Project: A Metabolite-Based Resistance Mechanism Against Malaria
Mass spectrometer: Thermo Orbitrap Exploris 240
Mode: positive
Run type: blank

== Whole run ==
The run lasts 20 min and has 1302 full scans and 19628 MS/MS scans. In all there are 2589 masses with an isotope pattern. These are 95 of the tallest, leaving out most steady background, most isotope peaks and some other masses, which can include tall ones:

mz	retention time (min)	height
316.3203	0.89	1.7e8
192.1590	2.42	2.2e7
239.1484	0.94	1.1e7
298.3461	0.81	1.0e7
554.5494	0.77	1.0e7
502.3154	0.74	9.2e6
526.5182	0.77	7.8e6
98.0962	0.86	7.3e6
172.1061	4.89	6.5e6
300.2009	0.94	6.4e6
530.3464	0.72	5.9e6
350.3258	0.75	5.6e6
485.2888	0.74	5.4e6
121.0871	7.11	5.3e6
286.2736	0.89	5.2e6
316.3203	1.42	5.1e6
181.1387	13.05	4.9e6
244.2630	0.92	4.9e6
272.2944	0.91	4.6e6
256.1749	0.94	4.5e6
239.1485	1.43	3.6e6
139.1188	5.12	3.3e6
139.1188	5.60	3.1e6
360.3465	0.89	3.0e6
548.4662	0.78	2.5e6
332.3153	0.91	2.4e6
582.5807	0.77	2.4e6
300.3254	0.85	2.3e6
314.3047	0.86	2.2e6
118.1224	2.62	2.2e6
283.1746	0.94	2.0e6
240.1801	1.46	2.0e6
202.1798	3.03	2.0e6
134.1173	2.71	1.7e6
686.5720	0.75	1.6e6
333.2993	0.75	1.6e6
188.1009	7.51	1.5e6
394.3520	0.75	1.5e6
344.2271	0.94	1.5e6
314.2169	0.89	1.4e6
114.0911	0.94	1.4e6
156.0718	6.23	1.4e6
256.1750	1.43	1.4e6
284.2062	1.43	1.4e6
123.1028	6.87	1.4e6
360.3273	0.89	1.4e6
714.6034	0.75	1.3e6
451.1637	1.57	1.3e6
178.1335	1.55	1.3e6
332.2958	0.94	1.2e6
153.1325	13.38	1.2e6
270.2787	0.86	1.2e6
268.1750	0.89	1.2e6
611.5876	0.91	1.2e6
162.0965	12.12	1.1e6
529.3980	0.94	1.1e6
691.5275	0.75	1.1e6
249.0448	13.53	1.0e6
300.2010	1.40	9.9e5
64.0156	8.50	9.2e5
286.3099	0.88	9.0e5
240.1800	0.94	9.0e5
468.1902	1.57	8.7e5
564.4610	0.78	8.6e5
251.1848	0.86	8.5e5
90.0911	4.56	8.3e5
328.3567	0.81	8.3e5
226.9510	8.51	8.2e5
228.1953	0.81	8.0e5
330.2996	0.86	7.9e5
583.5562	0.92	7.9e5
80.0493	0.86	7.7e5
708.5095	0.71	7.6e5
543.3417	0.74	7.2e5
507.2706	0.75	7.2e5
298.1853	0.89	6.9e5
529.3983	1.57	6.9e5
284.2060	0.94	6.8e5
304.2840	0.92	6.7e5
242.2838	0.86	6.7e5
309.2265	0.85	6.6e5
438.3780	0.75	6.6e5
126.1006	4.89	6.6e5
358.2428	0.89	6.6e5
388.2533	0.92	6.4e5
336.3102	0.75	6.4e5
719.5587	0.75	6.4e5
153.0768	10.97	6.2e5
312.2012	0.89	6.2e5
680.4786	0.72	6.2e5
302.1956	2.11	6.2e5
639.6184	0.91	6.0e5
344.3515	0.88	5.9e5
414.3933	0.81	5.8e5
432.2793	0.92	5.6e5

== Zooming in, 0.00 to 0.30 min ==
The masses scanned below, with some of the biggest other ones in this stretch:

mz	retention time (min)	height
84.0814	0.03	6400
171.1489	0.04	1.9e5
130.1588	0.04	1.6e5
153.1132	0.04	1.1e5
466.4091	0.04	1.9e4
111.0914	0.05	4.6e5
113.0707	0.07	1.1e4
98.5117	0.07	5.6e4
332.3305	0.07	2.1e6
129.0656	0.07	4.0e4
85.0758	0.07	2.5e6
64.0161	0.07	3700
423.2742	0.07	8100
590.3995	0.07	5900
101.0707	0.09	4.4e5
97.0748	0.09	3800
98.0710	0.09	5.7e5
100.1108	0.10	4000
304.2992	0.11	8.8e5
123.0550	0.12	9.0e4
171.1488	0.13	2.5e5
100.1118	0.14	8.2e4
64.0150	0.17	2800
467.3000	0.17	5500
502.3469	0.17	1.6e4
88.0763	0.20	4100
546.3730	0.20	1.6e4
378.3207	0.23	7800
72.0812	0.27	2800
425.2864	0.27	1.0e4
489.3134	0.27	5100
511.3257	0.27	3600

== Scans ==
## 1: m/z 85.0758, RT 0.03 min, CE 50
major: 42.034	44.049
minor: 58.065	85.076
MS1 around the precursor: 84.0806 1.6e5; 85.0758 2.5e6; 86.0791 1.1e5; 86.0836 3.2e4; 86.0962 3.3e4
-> The ion is C4H9N2+. Estimated probability 0.99.
Assigned peaks:
42.034 = C2H4N+
44.049 = C2H6N+
85.076 = C4H9N2+ precursor

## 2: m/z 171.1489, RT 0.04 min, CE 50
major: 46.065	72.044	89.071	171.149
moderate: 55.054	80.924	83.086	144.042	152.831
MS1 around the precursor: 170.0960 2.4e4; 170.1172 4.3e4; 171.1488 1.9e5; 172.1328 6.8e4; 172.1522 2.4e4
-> Best structure, with high confidence: 3-Cyclohexyl-1,1-dimethylurea, CN(C)C(=O)NC1CCCCC1 (C9H18N2O, [M+H]+). Estimated probability 0.91. Likely class: Organic carbonic acids and derivatives.
Assigned peaks:
46.065 = C2H8N+
55.054 = C4H7+
72.044 = C3H6NO+
83.086 = C6H11+ (*C1CCCCC1)
89.071 = C3H9N2O+
171.149 = C9H19N2O+ precursor
Possible structures for C9H18N2O [M+H]+ (probability):
3-Cyclohexyl-1,1-dimethylurea, CN(C)C(=O)NC1CCCCC1, p=91%
something else, p=9%

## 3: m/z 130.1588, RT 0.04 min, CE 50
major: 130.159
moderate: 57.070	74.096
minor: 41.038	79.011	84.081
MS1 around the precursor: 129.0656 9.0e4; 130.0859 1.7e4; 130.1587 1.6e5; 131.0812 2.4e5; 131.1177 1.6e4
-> The ion is C8H20N+. Estimated probability 1.00. Likely class: Organonitrogen compounds.
Assigned peaks:
41.038 = C3H5+
57.070 = C4H9+
74.096 = C4H12N+
130.159 = C8H20N+ precursor

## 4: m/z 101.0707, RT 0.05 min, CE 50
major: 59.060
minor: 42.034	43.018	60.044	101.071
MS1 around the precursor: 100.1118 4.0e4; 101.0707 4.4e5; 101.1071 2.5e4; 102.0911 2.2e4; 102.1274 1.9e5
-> C4H9N2O+; most likely C4H8N2O as [M+H]+. No structure assigned. Estimated probability 0.99.
Assigned peaks:
42.034 = C2H4N+
43.018 = C2H3O+
59.060 = C2H7N2+
60.044 = C2H6NO+
101.071 = C4H9N2O+ precursor

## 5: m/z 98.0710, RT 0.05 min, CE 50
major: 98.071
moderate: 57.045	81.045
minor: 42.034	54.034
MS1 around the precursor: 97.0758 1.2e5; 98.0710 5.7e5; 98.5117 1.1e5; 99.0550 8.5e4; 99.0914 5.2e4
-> The ion is C4H8N3+. Estimated probability 1.00.
Assigned peaks:
42.034 = C2H4N+
54.034 = C3H4N+
57.045 = C2H5N2+
81.045 = C4H5N2+
98.071 = C4H8N3+ precursor

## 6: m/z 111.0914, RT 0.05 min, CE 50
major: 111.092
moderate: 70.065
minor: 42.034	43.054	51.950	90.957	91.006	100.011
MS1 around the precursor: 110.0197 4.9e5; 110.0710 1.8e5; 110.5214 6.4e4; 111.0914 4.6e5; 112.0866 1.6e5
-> The ion is C6H11N2+. Estimated probability 0.96.
Assigned peaks:
42.034 = C2H4N+
43.054 = C3H7+
70.065 = C4H8N+
111.092 = C6H11N2+ precursor

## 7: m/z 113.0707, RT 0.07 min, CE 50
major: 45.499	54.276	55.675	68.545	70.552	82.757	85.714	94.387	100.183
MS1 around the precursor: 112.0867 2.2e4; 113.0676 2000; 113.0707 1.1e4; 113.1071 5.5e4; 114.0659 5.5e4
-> The ion is C5H9N2O+. A better scan would help confirm this. Much of the strong signal is not assigned to this ion. The spectrum may be mixed.

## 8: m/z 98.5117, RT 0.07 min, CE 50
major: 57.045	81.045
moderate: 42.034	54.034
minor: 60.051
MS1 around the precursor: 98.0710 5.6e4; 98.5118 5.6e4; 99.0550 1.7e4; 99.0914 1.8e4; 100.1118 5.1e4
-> No confident match or formula. The spectrum may be mixed.

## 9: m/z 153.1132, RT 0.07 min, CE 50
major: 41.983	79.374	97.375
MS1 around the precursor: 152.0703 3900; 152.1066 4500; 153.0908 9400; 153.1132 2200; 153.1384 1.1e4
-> Best ion formula, uncertain: C7H13N4+. Another ion of the same compound would help confirm this. Much of the strong signal is not assigned to this ion. The spectrum may be mixed.

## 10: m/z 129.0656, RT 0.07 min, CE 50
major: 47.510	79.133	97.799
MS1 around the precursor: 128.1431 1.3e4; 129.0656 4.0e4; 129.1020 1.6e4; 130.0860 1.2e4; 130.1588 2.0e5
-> The ion is C5H9N2O2+. A better scan would help confirm this. Much of the strong signal is not assigned to this ion.

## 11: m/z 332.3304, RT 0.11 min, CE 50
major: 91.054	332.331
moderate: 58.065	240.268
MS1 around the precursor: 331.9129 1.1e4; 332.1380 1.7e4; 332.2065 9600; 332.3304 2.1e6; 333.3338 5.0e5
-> Benzyl-dimethyl-tetradecylammonium, CCCCCCCCCCCCCC[N+](C)(C)Cc1ccccc1 or a close isomer (C23H42N, [M]+). Estimated probability 0.97. Likely class: Benzene and substituted derivatives.
Assigned peaks:
58.065 = C3H8N+
91.054 = C7H7+
240.268 = C16H34N+
332.331 = C23H42N+ precursor

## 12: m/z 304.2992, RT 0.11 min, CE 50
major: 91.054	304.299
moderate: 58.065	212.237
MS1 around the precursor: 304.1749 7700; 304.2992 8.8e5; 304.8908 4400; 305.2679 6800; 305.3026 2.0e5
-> Benzododecinium, CCCCCCCCCCCC[N+](C)(C)Cc1ccccc1 or a close isomer (C21H38N, [M]+). Estimated probability 0.97. Likely class: Benzene and substituted derivatives.
Assigned peaks:
58.065 = C3H8N+
91.054 = C7H7+
212.237 = C14H30N+
304.299 = C21H38N+ precursor

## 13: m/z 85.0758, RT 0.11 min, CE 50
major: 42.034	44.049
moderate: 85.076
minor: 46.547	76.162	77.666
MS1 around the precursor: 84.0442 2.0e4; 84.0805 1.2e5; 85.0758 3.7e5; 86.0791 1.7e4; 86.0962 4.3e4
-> The ion is C4H9N2+. Estimated probability 0.98.
Assigned peaks:
42.034 = C2H4N+
44.049 = C2H6N+
85.076 = C4H9N2+ precursor

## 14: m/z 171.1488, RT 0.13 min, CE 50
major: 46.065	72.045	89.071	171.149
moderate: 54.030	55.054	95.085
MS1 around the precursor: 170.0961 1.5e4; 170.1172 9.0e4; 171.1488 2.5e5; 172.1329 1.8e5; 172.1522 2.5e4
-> Best structure, with high confidence: 3-Cyclohexyl-1,1-dimethylurea, CN(C)C(=O)NC1CCCCC1 (C9H18N2O, [M+H]+). Estimated probability 0.91. Likely class: Organic carbonic acids and derivatives.
Assigned peaks:
46.065 = C2H8N+
55.054 = C4H7+
72.045 = C3H6NO+
89.071 = C3H9N2O+
95.085 = C7H11+
171.149 = C9H19N2O+ precursor
Possible structures for C9H18N2O [M+H]+ (probability):
3-Cyclohexyl-1,1-dimethylurea, CN(C)C(=O)NC1CCCCC1, p=91%
something else, p=9%

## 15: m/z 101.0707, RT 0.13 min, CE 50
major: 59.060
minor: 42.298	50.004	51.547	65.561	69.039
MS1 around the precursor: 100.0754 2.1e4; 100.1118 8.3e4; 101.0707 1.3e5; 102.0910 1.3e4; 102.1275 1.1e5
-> The ion is C4H9N2O+. Estimated probability 0.98.
Assigned peaks:
59.060 = C2H7N2+

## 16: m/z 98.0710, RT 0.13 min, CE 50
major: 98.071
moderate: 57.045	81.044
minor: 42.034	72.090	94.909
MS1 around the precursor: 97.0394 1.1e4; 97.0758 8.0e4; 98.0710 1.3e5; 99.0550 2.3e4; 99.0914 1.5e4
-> The ion is C4H8N3+. Estimated probability 1.00.
Assigned peaks:
42.034 = C2H4N+
57.045 = C2H5N2+
81.044 = C4H5N2+
98.071 = C4H8N3+ precursor

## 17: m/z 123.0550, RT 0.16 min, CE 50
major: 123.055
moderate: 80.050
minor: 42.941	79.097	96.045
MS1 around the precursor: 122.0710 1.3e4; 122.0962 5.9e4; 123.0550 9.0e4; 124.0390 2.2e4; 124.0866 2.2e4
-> C6H7N2O+; most likely C6H6N2O as [M+H]+. No structure assigned. Estimated probability 0.98.
Assigned peaks:
80.050 = C5H6N+
96.045 = C5H6NO+
123.055 = C6H7N2O+ precursor

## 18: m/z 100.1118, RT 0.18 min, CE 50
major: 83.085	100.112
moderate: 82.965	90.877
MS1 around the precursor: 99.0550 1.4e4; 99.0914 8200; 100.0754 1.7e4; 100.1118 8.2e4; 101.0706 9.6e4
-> The ion is C6H14N+. Estimated probability 1.00.
Assigned peaks:
83.085 = C6H11+
100.112 = C6H14N+ precursor

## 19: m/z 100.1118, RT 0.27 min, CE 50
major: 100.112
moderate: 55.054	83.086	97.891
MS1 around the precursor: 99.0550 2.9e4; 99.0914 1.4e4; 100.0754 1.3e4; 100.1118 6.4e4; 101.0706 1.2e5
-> The ion is C6H14N+. Estimated probability 1.00.
Assigned peaks:
55.054 = C4H7+
83.086 = C6H11+
100.112 = C6H14N+ precursor

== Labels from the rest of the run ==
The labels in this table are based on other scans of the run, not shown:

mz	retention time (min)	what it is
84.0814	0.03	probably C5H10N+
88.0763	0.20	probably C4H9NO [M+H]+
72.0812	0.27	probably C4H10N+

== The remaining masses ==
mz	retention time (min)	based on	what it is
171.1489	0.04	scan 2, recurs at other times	3-Cyclohexyl-1,1-dimethylurea, C9H18N2O [M+H]+ (perhaps background, or a peak's tail)
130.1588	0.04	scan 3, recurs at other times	C8H20N+ (perhaps background, or a peak's tail)
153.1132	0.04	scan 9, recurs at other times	tentatively C7H13N4+ (the spectrum may be mixed) (perhaps background, or a peak's tail)
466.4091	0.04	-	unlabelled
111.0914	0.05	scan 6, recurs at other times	C6H11N2+ (perhaps background, or a peak's tail)
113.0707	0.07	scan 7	probably C5H9N2O+ (the spectrum may be mixed)
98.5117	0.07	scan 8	unlabelled
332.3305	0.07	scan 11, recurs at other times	Benzyl-dimethyl-tetradecylammonium or an isomer, C23H42N [M]+, usually a lab contaminant (perhaps background, or a peak's tail)
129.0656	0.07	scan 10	probably C5H9N2O2+ (the spectrum may be mixed)
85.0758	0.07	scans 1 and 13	C4H9N2+
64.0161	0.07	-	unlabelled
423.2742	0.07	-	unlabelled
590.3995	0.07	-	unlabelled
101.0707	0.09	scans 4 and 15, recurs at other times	probably C4H8N2O [M+H]+ (perhaps background, or a peak's tail)
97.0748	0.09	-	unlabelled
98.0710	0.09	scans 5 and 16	C4H8N3+
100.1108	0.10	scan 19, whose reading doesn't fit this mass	unlabelled
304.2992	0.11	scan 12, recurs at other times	Benzododecinium or an isomer, C21H38N [M]+, usually a lab contaminant (perhaps background, or a peak's tail)
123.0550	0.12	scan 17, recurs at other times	probably C6H6N2O [M+H]+ (perhaps background, or a peak's tail)
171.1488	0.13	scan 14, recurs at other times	3-Cyclohexyl-1,1-dimethylurea, C9H18N2O [M+H]+ (perhaps background, or a peak's tail)
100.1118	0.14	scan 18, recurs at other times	C6H14N+ (perhaps background, or a peak's tail)
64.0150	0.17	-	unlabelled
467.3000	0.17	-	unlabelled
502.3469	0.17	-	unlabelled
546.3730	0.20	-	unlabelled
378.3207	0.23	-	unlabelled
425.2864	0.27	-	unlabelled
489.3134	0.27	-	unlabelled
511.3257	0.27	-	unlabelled